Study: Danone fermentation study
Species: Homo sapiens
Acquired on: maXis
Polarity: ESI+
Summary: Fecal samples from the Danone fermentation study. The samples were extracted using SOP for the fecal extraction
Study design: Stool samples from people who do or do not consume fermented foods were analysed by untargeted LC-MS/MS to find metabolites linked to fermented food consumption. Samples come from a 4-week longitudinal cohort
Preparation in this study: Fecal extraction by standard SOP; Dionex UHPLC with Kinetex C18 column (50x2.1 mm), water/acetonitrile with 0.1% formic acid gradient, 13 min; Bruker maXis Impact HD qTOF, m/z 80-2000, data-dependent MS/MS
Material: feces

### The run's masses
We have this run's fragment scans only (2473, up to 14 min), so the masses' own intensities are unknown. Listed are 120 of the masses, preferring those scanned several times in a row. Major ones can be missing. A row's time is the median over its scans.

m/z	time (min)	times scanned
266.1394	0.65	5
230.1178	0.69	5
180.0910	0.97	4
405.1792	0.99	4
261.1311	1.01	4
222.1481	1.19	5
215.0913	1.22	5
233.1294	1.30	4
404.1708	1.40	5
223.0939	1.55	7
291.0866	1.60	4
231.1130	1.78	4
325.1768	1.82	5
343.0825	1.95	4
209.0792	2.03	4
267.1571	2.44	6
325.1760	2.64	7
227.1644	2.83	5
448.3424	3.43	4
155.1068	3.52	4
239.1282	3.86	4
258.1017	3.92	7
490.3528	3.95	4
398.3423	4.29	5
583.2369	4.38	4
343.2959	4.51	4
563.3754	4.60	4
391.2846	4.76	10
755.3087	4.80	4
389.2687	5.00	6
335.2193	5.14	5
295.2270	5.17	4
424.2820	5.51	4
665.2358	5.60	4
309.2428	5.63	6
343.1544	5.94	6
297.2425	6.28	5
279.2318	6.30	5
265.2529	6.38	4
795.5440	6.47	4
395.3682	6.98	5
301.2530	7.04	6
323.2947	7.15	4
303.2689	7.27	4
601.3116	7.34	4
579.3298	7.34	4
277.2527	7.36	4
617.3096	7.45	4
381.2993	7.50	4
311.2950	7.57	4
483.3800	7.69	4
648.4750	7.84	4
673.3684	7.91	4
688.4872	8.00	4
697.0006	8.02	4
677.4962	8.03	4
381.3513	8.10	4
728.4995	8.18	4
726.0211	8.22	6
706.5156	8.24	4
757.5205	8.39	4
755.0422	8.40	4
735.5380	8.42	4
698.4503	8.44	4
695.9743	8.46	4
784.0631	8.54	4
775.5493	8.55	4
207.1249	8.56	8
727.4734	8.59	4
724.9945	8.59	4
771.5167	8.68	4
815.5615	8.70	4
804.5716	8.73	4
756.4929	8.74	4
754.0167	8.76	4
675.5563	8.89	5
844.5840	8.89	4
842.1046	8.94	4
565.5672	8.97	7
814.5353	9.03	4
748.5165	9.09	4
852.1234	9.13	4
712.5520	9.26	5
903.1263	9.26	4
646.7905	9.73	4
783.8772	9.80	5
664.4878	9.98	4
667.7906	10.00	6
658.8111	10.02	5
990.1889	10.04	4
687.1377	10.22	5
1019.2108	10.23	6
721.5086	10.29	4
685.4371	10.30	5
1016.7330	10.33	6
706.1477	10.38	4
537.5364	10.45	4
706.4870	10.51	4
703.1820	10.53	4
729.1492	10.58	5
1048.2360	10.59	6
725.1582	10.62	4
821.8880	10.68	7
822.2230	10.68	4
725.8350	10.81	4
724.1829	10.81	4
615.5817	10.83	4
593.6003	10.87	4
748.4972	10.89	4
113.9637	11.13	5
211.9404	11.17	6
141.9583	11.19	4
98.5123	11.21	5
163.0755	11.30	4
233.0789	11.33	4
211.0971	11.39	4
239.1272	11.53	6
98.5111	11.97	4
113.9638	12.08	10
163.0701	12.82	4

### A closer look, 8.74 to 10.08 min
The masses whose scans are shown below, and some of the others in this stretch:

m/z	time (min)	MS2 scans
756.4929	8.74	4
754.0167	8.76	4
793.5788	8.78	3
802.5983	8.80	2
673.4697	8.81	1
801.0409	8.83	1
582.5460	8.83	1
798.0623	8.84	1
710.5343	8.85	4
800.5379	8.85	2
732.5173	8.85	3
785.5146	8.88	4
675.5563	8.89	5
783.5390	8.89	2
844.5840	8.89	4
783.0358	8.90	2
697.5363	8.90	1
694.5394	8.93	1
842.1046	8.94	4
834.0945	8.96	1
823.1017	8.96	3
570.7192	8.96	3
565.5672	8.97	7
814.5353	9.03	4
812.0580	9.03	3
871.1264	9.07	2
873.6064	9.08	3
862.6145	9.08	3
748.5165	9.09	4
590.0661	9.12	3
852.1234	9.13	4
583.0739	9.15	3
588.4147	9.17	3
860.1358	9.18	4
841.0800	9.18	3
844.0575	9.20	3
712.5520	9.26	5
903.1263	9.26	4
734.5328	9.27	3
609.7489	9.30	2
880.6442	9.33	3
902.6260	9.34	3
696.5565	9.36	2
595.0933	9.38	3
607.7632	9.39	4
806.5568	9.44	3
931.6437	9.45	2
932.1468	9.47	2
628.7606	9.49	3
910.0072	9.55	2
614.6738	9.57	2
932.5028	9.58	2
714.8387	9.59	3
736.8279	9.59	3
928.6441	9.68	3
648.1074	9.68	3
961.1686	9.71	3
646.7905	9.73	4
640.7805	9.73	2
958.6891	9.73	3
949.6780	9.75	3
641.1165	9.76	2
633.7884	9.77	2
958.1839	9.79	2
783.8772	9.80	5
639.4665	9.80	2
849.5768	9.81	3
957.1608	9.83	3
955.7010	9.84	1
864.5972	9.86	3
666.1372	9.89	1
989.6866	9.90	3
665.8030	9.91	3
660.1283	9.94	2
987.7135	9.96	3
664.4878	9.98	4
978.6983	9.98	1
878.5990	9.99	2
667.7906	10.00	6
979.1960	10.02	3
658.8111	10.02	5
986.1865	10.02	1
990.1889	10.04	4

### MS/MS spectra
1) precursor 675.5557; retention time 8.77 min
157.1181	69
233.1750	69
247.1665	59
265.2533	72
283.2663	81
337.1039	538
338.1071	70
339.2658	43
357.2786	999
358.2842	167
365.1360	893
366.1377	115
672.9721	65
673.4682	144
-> Tentative composition C42H75O6+. This scan alone may not settle the call.

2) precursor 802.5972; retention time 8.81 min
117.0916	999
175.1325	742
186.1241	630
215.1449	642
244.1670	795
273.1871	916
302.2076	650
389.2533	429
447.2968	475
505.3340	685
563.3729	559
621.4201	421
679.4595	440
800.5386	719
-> Low-mass fragments fit 117.0916 C6H13O2+. Formula: undetermined. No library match.

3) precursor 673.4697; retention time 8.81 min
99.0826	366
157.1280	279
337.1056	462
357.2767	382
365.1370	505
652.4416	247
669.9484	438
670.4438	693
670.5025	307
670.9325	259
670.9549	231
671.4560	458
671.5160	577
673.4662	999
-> Tentative composition C40H65O8+. This scan alone may not settle the call.

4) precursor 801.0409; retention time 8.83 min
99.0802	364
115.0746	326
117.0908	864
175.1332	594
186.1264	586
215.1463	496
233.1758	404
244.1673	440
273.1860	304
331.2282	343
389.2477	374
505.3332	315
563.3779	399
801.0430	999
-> Low-mass fragments fit 117.0908 C6H13O2+, 99.0802 C6H11O+. Formula: undetermined. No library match.

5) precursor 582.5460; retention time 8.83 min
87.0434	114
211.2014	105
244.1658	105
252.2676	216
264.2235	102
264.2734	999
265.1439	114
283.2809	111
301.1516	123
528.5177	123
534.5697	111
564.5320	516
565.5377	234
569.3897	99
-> The ion is C36H72NO4+.

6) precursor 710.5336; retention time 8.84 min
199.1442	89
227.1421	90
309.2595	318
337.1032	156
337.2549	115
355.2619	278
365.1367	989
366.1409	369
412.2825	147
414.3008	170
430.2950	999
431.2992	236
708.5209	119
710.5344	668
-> C44H72NO6+; most likely C44H71NO6 as [M+H]+. No structure assigned.

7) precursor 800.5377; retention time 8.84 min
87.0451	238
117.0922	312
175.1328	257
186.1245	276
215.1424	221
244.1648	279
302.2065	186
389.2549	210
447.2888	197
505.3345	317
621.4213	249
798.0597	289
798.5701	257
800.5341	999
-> Formula: undetermined. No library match.

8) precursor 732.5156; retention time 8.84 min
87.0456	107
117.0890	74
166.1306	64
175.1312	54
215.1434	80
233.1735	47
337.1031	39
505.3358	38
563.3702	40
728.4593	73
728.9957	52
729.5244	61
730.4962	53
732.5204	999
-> Comes out with scan 6, and the two masses fit one molecule, C44H71NO6, as [M+H]+ there and [M+Na]+ here. So this ion is probably C44H71NNaO6+.

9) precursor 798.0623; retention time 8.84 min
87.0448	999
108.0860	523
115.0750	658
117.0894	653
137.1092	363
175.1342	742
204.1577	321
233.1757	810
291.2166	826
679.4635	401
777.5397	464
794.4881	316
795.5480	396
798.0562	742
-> Low-mass fragments fit 115.0750 C6H11O2+. Formula: undetermined. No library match.

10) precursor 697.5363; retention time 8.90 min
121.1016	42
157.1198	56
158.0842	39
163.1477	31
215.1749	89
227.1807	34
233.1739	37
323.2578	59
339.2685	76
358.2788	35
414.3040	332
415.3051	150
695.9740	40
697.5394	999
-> Tentative composition C42H74NaO6+. This ion alone may not settle the call.

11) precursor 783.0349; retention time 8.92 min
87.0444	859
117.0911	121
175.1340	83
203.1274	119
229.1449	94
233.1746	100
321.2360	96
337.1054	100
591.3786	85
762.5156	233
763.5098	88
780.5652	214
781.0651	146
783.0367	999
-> Low-mass fragments fit 117.0911 C6H13O2+, 87.0444 C4H7O2+. Formula: undetermined. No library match.

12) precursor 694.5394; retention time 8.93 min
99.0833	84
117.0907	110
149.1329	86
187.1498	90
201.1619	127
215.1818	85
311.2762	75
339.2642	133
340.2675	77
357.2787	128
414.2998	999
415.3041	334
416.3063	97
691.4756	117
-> Tentative composition C44H72NO5+.
Peak assignments:
- 117.0907 = C6H13O2+
- 149.1329 = C11H17+
- 357.2787 = C24H37O2+
- 414.2998 = C26H40NO3+

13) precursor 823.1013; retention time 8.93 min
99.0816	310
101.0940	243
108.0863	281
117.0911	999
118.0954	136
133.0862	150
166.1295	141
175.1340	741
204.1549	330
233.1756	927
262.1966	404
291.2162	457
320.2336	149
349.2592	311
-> Low-mass fragments fit 133.0862 C6H13O3+, 117.0911 C6H13O2+. Possible markers: 133.0862 (polyethylene glycol unit). Formula: undetermined. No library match.

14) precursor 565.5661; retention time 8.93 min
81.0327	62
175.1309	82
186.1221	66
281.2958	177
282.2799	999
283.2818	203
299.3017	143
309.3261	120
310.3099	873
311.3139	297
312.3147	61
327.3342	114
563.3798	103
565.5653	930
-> [M+H]+ of C36H72N2O2; probably N-[2-(hexadecanoylamino)ethyl]octadecanamide, CCCCCCCCCCCCCCCCCC(=O)NCCNC(=O)CCCCCCCCCCCCCCC or a near isomer. Likely class: Fatty Acyls. This scan alone may not settle the call.
Peak assignments:
- 81.0327 = C5H5O+
- 281.2958 = C18H37N2+
- 282.2799 = C18H36NO+
- 309.3261 = C20H41N2+
- 310.3099 = C20H40NO+
- 565.5653 = C36H73N2O2+ (precursor)

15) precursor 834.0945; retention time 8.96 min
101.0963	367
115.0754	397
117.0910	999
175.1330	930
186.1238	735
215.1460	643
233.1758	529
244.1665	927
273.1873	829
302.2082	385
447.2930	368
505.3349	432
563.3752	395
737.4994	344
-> Low-mass fragments fit 117.0910 C6H13O2+, 115.0754 C6H11O2+, 101.0963 C6H13O+. Formula: undetermined. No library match.

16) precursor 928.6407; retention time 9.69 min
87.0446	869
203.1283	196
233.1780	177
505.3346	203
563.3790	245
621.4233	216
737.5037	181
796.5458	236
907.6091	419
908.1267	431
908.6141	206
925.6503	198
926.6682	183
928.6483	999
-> Low-mass fragments fit 87.0446 C4H7O2+. Formula: undetermined. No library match.

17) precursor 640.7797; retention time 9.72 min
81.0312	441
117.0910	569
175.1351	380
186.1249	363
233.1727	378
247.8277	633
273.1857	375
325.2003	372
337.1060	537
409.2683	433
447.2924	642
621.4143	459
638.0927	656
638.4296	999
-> Low-mass fragments fit 117.0910 C6H13O2+. Formula: undetermined. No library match.

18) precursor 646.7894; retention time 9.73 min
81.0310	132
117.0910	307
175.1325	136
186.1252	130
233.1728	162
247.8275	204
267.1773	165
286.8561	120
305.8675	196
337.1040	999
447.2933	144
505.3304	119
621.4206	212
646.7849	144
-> Low-mass fragments fit 117.0910 C6H13O2+. Formula: undetermined. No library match.

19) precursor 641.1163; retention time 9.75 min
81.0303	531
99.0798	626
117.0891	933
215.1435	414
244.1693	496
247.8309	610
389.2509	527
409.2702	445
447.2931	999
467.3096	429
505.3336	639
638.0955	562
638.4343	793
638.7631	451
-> Tentative composition C30H25O16+. This scan alone may not settle the call. Much of the strong signal is not assigned to this ion.

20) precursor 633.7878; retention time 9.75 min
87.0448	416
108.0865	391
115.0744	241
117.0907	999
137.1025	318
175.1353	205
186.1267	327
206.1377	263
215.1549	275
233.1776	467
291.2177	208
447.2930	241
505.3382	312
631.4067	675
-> Low-mass fragments fit 117.0907 C6H13O2+. Formula: undetermined. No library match.

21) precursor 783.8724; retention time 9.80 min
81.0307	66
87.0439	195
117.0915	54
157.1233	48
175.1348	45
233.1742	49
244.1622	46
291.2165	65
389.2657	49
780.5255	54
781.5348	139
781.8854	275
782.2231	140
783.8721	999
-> Low-mass fragments fit 117.0915 C6H13O2+, 87.0439 C4H7O2+. Formula: undetermined. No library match.

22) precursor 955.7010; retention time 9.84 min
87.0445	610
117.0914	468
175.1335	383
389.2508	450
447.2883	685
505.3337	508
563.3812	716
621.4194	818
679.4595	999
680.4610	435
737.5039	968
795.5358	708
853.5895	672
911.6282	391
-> Low-mass fragments fit 117.0914 C6H13O2+, 87.0445 C4H7O2+. Formula: undetermined. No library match.

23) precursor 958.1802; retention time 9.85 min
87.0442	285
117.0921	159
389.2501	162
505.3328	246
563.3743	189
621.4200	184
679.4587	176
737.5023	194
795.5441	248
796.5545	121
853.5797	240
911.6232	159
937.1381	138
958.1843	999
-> Low-mass fragments fit 87.0442 C4H7O2+. Formula: undetermined. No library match.

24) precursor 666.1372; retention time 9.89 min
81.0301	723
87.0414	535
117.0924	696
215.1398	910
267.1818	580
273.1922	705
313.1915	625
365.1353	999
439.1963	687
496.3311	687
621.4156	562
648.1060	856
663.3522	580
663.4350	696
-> Reads as inorganic or metal-containing ion. This scan alone may not settle the call.

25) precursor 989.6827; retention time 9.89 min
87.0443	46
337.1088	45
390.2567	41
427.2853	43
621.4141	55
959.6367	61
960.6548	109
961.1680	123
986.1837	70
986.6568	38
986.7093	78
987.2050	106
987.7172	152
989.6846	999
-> Low-mass fragments fit 87.0443 C4H7O2+. Formula: undetermined. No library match.

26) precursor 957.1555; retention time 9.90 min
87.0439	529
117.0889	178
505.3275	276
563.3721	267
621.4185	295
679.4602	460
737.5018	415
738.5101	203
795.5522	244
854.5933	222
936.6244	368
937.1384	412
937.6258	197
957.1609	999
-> Low-mass fragments fit 87.0439 C4H7O2+. Formula: undetermined. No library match.

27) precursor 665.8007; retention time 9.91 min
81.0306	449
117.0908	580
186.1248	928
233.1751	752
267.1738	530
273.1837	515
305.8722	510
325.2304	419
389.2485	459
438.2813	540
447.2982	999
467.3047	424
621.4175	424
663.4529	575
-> Reads as inorganic or metal-containing ion. This scan alone may not settle the call.

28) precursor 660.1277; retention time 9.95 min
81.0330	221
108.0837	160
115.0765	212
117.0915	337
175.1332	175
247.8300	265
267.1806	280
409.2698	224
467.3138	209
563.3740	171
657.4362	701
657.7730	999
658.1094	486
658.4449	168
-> Low-mass fragments fit 117.0915 C6H13O2+. Formula: undetermined. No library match.

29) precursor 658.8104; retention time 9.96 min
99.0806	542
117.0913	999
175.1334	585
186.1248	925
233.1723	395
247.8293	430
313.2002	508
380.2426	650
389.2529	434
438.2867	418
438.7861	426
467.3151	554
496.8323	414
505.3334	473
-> Low-mass fragments fit 117.0913 C6H13O2+, 99.0806 C6H11O+. Formula: undetermined. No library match.

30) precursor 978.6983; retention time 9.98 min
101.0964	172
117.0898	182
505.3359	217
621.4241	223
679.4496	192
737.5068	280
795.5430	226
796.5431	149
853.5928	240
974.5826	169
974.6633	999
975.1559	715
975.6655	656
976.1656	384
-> Low-mass fragments fit 101.0964 C6H13O+. Formula: undetermined. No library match.

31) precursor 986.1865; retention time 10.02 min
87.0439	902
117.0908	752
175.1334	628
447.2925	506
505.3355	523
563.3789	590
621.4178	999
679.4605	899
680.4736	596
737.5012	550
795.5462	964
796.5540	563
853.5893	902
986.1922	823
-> Low-mass fragments fit 117.0908 C6H13O2+, 87.0439 C4H7O2+. Formula: undetermined. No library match.

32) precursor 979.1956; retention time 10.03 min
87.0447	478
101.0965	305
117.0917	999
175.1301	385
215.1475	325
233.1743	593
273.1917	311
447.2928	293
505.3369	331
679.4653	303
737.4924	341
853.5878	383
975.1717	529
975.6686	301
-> Low-mass fragments fit 101.0965 C6H13O+, 87.0447 C4H7O2+. Formula: undetermined. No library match.

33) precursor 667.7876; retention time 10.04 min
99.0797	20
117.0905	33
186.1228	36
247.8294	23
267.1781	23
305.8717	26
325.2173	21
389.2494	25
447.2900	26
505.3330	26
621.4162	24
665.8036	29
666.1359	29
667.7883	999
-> Reads as inorganic or metal-containing ion. This scan alone may not settle the call.

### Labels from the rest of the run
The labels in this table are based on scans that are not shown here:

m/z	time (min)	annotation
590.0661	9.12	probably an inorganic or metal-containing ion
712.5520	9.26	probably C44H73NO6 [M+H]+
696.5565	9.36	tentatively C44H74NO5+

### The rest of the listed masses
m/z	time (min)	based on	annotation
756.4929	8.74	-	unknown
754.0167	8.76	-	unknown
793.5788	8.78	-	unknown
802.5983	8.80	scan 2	unknown
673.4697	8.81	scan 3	tentatively C40H65O8+
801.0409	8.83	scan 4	unknown
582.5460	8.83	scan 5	probably C36H72NO4+
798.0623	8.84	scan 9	unknown
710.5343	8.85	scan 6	probably C44H71NO6 [M+H]+
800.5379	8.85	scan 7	unknown
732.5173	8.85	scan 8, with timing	probably [M+Na]+ of the molecule that gives 710.5343 (C44H71NO6)
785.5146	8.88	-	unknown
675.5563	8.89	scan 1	tentatively C42H75O6+
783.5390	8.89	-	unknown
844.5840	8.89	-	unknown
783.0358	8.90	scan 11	unknown
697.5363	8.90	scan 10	tentatively C42H74NaO6+
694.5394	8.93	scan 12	tentatively C44H72NO5+
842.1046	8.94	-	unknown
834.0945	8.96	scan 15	unknown
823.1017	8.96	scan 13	unknown
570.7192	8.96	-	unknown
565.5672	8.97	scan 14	likely N-[2-(hexadecanoylamino)ethyl]octadecanamide or an isomer, C36H72N2O2 [M+H]+, usually a lab contaminant
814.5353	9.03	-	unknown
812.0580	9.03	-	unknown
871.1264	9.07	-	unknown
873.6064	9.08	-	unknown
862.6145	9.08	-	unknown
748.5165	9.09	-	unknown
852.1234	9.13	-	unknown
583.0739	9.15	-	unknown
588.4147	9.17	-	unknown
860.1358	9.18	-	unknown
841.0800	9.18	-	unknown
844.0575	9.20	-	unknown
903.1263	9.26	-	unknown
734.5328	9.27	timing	probably [M+Na]+ of the molecule that gives 712.5520 (C44H73NO6)
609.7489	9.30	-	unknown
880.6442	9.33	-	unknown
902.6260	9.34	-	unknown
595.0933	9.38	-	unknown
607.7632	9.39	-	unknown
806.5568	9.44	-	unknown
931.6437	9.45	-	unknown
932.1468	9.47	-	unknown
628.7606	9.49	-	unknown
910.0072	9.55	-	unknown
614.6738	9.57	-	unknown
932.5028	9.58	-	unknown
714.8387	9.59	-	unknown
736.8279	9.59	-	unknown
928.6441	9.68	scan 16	unknown
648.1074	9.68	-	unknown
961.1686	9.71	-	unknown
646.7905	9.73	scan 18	unknown
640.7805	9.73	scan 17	unknown
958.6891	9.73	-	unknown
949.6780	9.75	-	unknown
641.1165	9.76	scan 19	tentatively C30H25O16+ (the spectrum may be mixed)
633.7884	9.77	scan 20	unknown
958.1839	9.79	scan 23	unknown
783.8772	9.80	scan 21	unknown
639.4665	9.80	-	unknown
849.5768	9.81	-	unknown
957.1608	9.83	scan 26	unknown
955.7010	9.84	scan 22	unknown
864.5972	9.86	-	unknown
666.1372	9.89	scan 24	probably an inorganic or metal-containing ion
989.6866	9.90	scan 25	unknown
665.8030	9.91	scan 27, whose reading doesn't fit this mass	unknown
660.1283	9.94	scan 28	unknown
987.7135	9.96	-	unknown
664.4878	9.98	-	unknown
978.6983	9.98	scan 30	unknown
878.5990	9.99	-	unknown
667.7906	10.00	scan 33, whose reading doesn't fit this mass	unknown
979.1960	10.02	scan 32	unknown
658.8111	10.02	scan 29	unknown
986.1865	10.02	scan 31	unknown
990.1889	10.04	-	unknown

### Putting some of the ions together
- At 8.85 min, 2 masses probably come from one molecule, C44H71NO6: 710.5343 [M+H]+ and 732.5173 [M+Na]+.
- At 9.26 min, 2 masses probably come from one molecule, C44H73NO6: 712.5520 [M+H]+ and 734.5328 [M+Na]+.